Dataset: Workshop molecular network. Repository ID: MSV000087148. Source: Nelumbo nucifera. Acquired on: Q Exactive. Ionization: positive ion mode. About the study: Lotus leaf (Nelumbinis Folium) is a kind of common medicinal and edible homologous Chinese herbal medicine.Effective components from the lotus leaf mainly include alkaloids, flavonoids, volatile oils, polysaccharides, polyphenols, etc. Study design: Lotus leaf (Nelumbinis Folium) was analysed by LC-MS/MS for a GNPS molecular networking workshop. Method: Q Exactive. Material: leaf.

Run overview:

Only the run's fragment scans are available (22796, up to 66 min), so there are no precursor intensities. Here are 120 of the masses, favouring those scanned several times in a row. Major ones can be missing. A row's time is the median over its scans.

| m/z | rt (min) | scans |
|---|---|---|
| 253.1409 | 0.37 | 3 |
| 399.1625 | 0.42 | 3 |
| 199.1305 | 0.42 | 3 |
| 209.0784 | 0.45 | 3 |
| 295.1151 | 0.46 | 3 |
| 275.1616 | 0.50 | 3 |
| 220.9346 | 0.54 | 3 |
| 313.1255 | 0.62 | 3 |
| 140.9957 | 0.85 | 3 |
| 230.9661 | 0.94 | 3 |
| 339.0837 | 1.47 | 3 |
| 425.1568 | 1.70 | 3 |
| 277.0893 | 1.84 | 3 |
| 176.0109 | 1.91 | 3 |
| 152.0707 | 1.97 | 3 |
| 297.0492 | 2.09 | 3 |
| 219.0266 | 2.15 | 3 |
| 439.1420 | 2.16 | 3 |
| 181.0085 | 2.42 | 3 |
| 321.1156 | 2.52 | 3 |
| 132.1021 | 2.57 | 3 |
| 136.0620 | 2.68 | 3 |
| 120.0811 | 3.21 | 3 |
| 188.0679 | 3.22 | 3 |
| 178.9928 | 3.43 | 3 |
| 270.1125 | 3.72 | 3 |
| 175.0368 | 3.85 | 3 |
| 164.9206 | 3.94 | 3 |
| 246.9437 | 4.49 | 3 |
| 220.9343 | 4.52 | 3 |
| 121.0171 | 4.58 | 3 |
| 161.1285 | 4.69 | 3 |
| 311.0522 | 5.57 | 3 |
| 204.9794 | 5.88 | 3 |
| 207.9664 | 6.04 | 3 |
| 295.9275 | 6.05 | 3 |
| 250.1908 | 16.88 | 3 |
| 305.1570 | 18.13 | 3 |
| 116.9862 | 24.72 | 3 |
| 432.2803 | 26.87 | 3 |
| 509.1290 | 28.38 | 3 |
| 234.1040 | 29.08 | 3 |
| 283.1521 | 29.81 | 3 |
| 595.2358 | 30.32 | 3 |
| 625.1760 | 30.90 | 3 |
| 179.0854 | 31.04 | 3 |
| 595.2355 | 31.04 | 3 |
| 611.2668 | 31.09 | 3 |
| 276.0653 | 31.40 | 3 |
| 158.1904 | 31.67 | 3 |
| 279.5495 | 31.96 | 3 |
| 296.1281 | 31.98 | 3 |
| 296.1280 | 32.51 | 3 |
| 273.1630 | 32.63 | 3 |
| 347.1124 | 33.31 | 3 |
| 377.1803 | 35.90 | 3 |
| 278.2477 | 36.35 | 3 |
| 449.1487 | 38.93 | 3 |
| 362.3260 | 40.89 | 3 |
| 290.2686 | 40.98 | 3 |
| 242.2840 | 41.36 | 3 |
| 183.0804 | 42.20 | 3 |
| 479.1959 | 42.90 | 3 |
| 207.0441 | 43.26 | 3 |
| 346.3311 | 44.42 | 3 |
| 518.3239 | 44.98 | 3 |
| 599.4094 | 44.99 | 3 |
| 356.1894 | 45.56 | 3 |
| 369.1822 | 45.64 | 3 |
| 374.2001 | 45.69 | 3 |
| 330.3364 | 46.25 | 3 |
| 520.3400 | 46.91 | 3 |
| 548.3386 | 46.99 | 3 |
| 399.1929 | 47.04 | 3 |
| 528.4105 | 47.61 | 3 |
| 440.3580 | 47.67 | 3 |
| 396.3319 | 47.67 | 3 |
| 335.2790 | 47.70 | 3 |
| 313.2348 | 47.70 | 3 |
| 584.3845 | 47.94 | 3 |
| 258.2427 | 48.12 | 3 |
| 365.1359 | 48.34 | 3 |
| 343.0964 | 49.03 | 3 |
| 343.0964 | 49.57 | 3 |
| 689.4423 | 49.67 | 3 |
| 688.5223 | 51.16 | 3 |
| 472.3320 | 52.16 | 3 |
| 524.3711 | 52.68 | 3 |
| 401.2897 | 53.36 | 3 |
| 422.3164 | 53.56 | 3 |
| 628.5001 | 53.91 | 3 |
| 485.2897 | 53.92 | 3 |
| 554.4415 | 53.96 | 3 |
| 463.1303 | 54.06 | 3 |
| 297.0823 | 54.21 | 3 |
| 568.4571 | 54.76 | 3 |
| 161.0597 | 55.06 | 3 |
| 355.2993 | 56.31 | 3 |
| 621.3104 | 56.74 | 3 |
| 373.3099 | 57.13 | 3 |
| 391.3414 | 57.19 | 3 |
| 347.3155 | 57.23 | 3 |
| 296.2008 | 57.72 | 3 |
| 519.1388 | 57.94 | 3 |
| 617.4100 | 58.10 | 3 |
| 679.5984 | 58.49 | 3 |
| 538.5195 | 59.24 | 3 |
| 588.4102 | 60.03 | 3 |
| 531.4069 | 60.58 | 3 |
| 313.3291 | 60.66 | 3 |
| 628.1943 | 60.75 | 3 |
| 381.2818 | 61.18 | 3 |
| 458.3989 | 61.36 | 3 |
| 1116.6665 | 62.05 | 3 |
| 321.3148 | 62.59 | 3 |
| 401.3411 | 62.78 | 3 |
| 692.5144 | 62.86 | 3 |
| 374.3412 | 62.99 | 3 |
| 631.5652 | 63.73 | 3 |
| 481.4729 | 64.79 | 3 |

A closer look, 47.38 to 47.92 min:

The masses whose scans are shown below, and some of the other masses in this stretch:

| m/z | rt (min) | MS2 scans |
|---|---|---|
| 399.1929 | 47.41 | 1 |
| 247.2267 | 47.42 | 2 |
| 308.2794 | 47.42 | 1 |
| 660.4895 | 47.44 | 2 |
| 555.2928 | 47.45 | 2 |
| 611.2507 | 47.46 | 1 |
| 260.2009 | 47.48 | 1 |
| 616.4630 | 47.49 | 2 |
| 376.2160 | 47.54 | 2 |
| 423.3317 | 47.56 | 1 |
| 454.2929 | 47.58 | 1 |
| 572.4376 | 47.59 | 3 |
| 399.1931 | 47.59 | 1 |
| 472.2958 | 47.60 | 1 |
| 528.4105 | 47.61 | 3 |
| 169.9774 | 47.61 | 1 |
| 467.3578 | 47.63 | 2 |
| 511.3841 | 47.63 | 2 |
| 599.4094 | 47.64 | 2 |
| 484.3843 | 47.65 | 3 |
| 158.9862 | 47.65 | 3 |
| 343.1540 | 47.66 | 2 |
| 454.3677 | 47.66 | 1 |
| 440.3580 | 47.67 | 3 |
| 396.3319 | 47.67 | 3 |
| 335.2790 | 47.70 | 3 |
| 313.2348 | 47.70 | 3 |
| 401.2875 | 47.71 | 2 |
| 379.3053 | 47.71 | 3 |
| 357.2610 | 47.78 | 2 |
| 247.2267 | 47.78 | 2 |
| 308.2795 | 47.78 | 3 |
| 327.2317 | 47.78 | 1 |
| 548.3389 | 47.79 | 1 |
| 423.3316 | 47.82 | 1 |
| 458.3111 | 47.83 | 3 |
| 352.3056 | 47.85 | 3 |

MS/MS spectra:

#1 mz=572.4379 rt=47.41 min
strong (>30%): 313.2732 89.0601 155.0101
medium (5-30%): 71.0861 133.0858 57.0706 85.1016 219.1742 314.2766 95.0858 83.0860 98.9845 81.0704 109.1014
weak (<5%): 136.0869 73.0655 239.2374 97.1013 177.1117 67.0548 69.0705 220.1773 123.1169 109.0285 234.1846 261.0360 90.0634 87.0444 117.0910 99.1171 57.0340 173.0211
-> Ion C28H62NO10+, likely [M+NH4]+ of C28H58O10; structure open. Likely class: Organooxygen compounds.
Assigned peaks: 313.2732: C19H37O3+; 239.2374: C16H31O+; 219.1742: C15H23O+; 133.0858: C6H13O3+; 109.1014: C8H13+; 95.0858: C7H11+; 89.0601: C4H9O2+; 85.1016: C6H13+; 83.0860: C6H11+; 81.0704: C6H9+; 73.0655: C4H9O+; 71.0861: C5H11+; 57.0706: C4H9+
Chance of each structure for C28H58O10 [M+NH4]+: CCCCCCCCCCOCCOCCOCCOCCOCCOCCOCCOCCOCCO: 44%; something else: 56%

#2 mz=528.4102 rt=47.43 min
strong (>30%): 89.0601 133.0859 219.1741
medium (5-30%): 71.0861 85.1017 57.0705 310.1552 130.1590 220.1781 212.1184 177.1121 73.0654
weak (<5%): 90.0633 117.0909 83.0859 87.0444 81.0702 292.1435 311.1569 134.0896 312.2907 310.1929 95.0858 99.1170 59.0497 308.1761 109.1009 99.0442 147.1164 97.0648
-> Tentatively CCCCCCCCCCOCCOCCOCCOCCOCCOCCOCCOCCO or a related isomer (C26H54O9, [M+NH4]+). Likely class: Organooxygen compounds.
Assigned peaks: 219.1741: C15H23O+; 177.1121: C8H17O4+; 133.0859: C6H13O3+; 117.0909: C6H13O2+; 89.0601: C4H9O2+; 87.0444: C4H7O2+; 85.1017: C6H13+; 83.0859: C6H11+; 81.0702: C6H9+; 73.0654: C4H9O+; 71.0861: C5H11+; 57.0705: C4H9+

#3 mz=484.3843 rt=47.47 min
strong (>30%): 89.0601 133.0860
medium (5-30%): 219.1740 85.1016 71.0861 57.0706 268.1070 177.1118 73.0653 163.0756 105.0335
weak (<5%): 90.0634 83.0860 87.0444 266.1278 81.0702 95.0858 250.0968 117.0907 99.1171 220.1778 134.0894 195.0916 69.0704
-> Tentatively CCCCCCCCCCOCCOCCOCCOCCOCCOCCOCCO or a related isomer (C24H50O8, [M+NH4]+). Likely class: Organooxygen compounds.
Assigned peaks: 219.1740: C15H23O+; 177.1118: C8H17O4+; 163.0756: C10H11O2+; 133.0860: C6H13O3+; 105.0335: C7H5O+; 89.0601: C4H9O2+; 85.1016: C6H13+; 83.0860: C6H11+; 73.0653: C4H9O+; 71.0861: C5H11+; 57.0706: C4H9+

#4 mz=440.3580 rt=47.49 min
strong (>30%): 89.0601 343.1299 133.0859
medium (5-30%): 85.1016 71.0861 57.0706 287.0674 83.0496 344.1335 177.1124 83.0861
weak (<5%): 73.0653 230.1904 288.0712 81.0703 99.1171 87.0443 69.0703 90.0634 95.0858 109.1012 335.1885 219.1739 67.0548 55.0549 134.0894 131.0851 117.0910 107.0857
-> Ion C22H50NO7+, likely [M+NH4]+ of C22H46O7; structure open. Likely class: Organooxygen compounds.
Assigned peaks: 177.1124: C8H17O4+; 133.0859: C6H13O3+; 89.0601: C4H9O2+; 85.1016: C6H13+; 83.0861: C6H11+; 83.0496: C5H7O+; 73.0653: C4H9O+; 71.0861: C5H11+; 57.0706: C4H9+
Chance of each structure for C22H46O7 [M+NH4]+: CCCCCCCCCCOCCOCCOCCOCCOCCOCCO: 38%; CCCCCCCC(C)COCCOCCOCCOCCOCCOCCO: 4%; CC(C)CCCCCCCOCCOCCOCCOCCOCCOCCO: 4%; something else: 54%

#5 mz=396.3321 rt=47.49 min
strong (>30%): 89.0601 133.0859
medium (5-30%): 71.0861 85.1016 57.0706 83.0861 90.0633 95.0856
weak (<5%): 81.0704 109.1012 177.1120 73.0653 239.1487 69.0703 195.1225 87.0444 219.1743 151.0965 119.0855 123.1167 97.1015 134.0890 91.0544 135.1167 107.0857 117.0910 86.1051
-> Tentatively 2-[2-[2-[2-(2-decoxyethoxy)ethoxy]ethoxy]ethoxy]ethanol, CCCCCCCCCCOCCOCCOCCOCCOCCO or a related isomer (C20H42O6, [M+NH4]+). Likely class: Organooxygen compounds.
Assigned peaks: 239.1487: C10H23O6+; 177.1120: C8H17O4+; 133.0859: C6H13O3+; 109.1012: C8H13+; 95.0856: C7H11+; 89.0601: C4H9O2+; 85.1016: C6H13+; 83.0861: C6H11+; 81.0704: C6H9+; 73.0653: C4H9O+; 71.0861: C5H11+; 57.0706: C4H9+

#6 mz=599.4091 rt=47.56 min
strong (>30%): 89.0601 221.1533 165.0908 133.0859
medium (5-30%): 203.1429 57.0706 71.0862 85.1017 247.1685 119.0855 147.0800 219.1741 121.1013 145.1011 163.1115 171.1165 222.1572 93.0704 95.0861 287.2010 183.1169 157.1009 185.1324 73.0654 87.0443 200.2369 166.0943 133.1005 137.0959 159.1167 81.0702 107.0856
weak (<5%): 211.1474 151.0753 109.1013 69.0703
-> Tentative composition C40H55O4+.
Assigned peaks: 287.2010: C19H27O2+; 221.1533: C14H21O2+; 219.1741: C15H23O+; 211.1474: C16H19+; 203.1429: C14H19O+; 185.1324: C14H17+; 183.1169: C14H15+; 171.1165: C13H15+; 165.0908: C10H13O2+; 163.1115: C11H15O+; 159.1167: C12H15+; 157.1009: C12H13+; 151.0753: C9H11O2+; 147.0800: C10H11O+; 145.1011: C11H13+; 137.0959: C9H13O+; 133.1005: C10H13+; 121.1013: C9H13+; 119.0855: C9H11+; 109.1013: C8H13+; 107.0856: C8H11+; 95.0861: C7H11+; 93.0704: C7H9+; 87.0443: C4H7O2+; 85.1017: C6H13+; 81.0702: C6H9+; 73.0654: C4H9O+; 71.0862: C5H11+; 69.0703: C5H9+; 57.0706: C4H9+

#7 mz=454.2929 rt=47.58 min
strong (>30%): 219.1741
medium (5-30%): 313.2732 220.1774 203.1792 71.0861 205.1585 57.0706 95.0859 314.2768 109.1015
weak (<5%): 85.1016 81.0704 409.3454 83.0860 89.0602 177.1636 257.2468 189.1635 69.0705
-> Ion formula C21H45NO7P+; adduct and structure open. Likely class: Glycerophospholipids.
Assigned peaks: 313.2732: C19H37O3+; 219.1741: C15H23O+; 205.1585: C14H21O+; 203.1792: C15H23+; 109.1015: C8H13+; 95.0859: C7H11+; 85.1016: C6H13+; 81.0704: C6H9+; 71.0861: C5H11+; 57.0706: C4H9+

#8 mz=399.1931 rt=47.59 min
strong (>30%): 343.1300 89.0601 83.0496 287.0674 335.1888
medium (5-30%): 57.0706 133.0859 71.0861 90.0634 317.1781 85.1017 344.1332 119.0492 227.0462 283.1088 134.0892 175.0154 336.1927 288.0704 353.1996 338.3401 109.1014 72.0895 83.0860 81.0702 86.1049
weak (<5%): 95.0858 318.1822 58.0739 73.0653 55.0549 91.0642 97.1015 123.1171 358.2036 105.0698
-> Neutral losses: C4H8 to 343.1300. Low-mass fragments fit 133.0859 C6H13O3+, 109.1014 C8H13+, 89.0601 C4H9O2+, 85.1017 C6H13+, 83.0860 C6H11+, 83.0496 C5H7O+, 81.0702 C6H9+, 71.0861 C5H11+.

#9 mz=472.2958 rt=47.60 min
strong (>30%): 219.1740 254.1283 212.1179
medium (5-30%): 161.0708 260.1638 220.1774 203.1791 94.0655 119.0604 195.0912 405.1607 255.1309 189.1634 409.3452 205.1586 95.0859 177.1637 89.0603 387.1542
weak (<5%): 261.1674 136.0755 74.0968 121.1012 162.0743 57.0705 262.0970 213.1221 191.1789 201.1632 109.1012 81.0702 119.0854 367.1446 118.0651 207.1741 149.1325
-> Ion C30H38N3O2+, likely [M+H]+ of C30H37N3O2; structure open. Likely class: Benzene and substituted derivatives.
Assigned peaks: 254.1283: C15H16N3O+; 219.1740: C15H23O+; 212.1179: C13H14N3+; 205.1586: C14H21O+; 203.1791: C15H23+; 195.0912: C13H11N2+; 189.1634: C14H21+; 177.1637: C13H21+; 161.0708: C9H9N2O+; 136.0755: C8H10NO+; 121.1012: C9H13+; 119.0604: C7H7N2+; 95.0859: C7H11+; 94.0655: C6H8N+; 74.0968: C4H12N+
Chance of each structure for C30H37N3O2 [M+H]+: CC(C)(C)c1cc(CCC(=O)NC(=Nc2ccccc2)Nc2ccccc2)cc(C(C)(C)C)c1O (in silico): 19%; something else: 81%

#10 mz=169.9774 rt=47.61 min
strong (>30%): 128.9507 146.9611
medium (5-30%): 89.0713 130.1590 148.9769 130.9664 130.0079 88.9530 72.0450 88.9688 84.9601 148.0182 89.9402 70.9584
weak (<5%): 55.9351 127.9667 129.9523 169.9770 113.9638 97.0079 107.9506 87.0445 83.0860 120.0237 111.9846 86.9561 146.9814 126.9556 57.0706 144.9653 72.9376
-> Likely inorganic or metal-containing ion.

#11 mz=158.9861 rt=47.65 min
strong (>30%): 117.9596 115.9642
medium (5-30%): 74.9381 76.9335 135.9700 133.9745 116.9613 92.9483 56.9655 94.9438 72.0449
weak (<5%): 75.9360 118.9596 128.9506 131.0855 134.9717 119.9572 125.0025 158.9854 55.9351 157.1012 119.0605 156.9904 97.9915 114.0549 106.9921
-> Likely inorganic or metal-containing ion.

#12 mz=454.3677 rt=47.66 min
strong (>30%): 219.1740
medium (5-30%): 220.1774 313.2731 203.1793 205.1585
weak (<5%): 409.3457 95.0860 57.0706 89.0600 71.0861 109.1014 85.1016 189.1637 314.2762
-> Tentative formulas, best first: C30H48NO2+ 0.79. If C30H48NO2+: fragments: 219.1740 C15H23O+, 205.1585 C14H21O+, 203.1793 C15H23+.

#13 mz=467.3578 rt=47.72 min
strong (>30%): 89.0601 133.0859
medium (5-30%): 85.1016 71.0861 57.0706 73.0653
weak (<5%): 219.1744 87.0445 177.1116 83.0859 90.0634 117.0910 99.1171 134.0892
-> This mass peaks at the same time as that of scan 3, and together they fit one molecule, C24H50O8, as [M+NH4]+ there and [M+H]+ here. Tentatively CCCCCCCCCCOCCOCCOCCOCCOCCOCCOCCO or a related isomer (C24H50O8, [M+H]+). Likely class: Organooxygen compounds.
Assigned peaks: 219.1744: C15H23O+; 177.1116: C8H17O4+; 133.0859: C6H13O3+; 89.0601: C4H9O2+; 87.0445: C4H7O2+; 85.1016: C6H13+; 73.0653: C4H9O+; 71.0861: C5H11+; 57.0706: C4H9+

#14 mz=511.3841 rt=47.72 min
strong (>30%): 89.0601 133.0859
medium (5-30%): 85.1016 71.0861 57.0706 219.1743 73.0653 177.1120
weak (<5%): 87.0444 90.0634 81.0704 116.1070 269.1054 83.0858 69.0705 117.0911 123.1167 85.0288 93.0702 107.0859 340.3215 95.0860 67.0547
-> This mass peaks at the same time as that of scan 2, and the two masses fit one molecule, C26H54O9, as [M+NH4]+ there and [M+H]+ here. Tentatively CCCCCCCCCCOCCOCCOCCOCCOCCOCCOCCOCCO or a related isomer (C26H54O9, [M+H]+). Likely class: Organooxygen compounds.
Assigned peaks: 219.1743: C15H23O+; 177.1120: C8H17O4+; 133.0859: C6H13O3+; 89.0601: C4H9O2+; 87.0444: C4H7O2+; 85.1016: C6H13+; 73.0653: C4H9O+; 71.0861: C5H11+; 57.0706: C4H9+

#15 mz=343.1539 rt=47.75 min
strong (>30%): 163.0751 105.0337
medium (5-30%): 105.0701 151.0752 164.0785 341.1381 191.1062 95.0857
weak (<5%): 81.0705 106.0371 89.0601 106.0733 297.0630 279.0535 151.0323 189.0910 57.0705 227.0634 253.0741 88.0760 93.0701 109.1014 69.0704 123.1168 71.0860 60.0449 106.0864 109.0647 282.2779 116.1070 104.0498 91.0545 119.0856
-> Ion formula C20H23O5+; adduct and structure open.
Assigned peaks: 191.1062: C12H15O2+; 163.0751: C10H11O2+; 151.0752: C9H11O2+; 105.0701: C8H9+; 105.0337: C7H5O+; 95.0857: C7H11+; 81.0705: C6H9+

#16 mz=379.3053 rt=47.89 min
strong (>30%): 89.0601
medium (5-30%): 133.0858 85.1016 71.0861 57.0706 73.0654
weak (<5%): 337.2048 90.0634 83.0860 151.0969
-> This mass peaks at the same time as that of scan 5, and together they fit one molecule, C20H42O6, as [M+NH4]+ there and [M+H]+ here. Tentatively 2-[2-[2-[2-(2-decoxyethoxy)ethoxy]ethoxy]ethoxy]ethanol, CCCCCCCCCCOCCOCCOCCOCCOCCO or a related isomer (C20H42O6, [M+H]+). Likely class: Organooxygen compounds.
Assigned peaks: 133.0858: C6H13O3+; 89.0601: C4H9O2+; 85.1016: C6H13+; 73.0654: C4H9O+; 71.0861: C5H11+; 57.0706: C4H9+

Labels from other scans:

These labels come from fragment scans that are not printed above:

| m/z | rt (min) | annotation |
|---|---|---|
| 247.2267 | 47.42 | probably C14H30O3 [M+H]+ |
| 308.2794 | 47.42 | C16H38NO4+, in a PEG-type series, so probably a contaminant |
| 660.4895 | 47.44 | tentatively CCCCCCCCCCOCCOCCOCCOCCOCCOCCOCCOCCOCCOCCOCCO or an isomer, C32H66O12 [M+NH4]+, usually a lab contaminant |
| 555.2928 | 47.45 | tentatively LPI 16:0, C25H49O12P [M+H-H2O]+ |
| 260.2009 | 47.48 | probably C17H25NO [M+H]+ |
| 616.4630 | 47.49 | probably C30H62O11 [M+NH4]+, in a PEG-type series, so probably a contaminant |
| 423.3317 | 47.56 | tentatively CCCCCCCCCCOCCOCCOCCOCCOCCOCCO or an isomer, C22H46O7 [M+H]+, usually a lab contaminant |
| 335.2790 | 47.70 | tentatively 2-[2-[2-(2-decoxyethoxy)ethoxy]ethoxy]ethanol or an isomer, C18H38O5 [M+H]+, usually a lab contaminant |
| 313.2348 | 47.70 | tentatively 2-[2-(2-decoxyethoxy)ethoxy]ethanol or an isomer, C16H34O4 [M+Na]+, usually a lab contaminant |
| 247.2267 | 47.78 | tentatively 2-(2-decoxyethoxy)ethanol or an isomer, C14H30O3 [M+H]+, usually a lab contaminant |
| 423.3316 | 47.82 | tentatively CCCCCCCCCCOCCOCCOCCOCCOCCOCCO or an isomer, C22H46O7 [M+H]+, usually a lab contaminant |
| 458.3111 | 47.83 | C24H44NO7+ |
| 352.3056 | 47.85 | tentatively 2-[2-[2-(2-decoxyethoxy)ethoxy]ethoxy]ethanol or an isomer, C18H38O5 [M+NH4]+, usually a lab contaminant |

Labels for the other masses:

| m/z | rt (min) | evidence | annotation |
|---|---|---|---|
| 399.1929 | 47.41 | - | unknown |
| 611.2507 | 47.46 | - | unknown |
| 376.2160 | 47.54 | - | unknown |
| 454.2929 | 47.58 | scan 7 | C21H45NO7P+ |
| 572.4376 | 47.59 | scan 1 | probably C28H58O10 [M+NH4]+, in a PEG-type series, so probably a contaminant |
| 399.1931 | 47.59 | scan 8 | unknown |
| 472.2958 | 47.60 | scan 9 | probably C30H37N3O2 [M+H]+ |
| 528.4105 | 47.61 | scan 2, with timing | probably [M+NH4]+ of the molecule that gives 511.3841 (tentatively CCCCCCCCCCOCCOCCOCCOCCOCCOCCOCCOCCO or an isomer), usually a lab contaminant |
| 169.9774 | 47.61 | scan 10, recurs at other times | probably an inorganic or metal-containing ion (perhaps background, or a peak's tail) |
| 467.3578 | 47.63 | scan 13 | tentatively CCCCCCCCCCOCCOCCOCCOCCOCCOCCOCCO or an isomer, C24H50O8 [M+H]+, usually a lab contaminant |
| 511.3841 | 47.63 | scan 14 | tentatively CCCCCCCCCCOCCOCCOCCOCCOCCOCCOCCOCCO or an isomer, C26H54O9 [M+H]+, usually a lab contaminant |
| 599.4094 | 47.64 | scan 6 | tentatively C40H55O4+ |
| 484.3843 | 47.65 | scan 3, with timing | probably [M+NH4]+ of the molecule that gives 467.3578 (tentatively CCCCCCCCCCOCCOCCOCCOCCOCCOCCOCCO or an isomer), usually a lab contaminant |
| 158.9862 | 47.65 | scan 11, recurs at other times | probably an inorganic or metal-containing ion (perhaps background, or a peak's tail) |
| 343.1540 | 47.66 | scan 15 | C20H23O5+ |
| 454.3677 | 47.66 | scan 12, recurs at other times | unknown (perhaps background, or a peak's tail) |
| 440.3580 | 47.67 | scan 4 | probably C22H46O7 [M+NH4]+, in a PEG-type series, so probably a contaminant |
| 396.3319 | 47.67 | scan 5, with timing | probably [M+NH4]+ of the molecule that gives 379.3053 (C20H42O6), usually a lab contaminant |
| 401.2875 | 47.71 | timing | probably [M+Na]+ of the molecule that gives 379.3053 (C20H42O6), usually a lab contaminant |
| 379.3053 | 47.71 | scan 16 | tentatively 2-[2-[2-[2-(2-decoxyethoxy)ethoxy]ethoxy]ethoxy]ethanol or an isomer, C20H42O6 [M+H]+, usually a lab contaminant |
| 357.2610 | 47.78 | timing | probably [M+Na]+ of the molecule that gives 335.2790 (C18H38O5), usually a lab contaminant |
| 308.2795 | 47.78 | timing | probably [M+NH4]+ of the molecule that gives 313.2348 (tentatively 2-[2-(2-decoxyethoxy)ethoxy]ethanol or an isomer), usually a lab contaminant |
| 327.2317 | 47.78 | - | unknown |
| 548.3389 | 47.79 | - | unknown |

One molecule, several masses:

- At 47.63 min, 2 masses probably come from one molecule, tentatively CCCCCCCCCCOCCOCCOCCOCCOCCOCCOCCO or an isomer (C24H50O8), usually a lab contaminant: 467.3578 [M+H]+ and 484.3843 [M+NH4]+.
- At 47.63 min, 2 masses probably come from one molecule, tentatively CCCCCCCCCCOCCOCCOCCOCCOCCOCCOCCOCCO or an isomer (C26H54O9), usually a lab contaminant: 511.3841 [M+H]+ and 528.4105 [M+NH4]+.
- At 47.70 min, 2 masses probably come from one molecule, tentatively 2-[2-[2-(2-decoxyethoxy)ethoxy]ethoxy]ethanol or an isomer (C18H38O5), usually a lab contaminant: 335.2790 [M+H]+ and 357.2610 [M+Na]+.
- At 47.70 min, 2 masses probably come from one molecule, tentatively 2-[2-(2-decoxyethoxy)ethoxy]ethanol or an isomer (C16H34O4), usually a lab contaminant: 313.2348 [M+Na]+ and 308.2795 [M+NH4]+.
- At 47.71 min, 3 masses probably come from one molecule, tentatively 2-[2-[2-[2-(2-decoxyethoxy)ethoxy]ethoxy]ethoxy]ethanol or an isomer (C20H42O6), usually a lab contaminant: 379.3053 [M+H]+, 401.2875 [M+Na]+ and 396.3319 [M+NH4]+.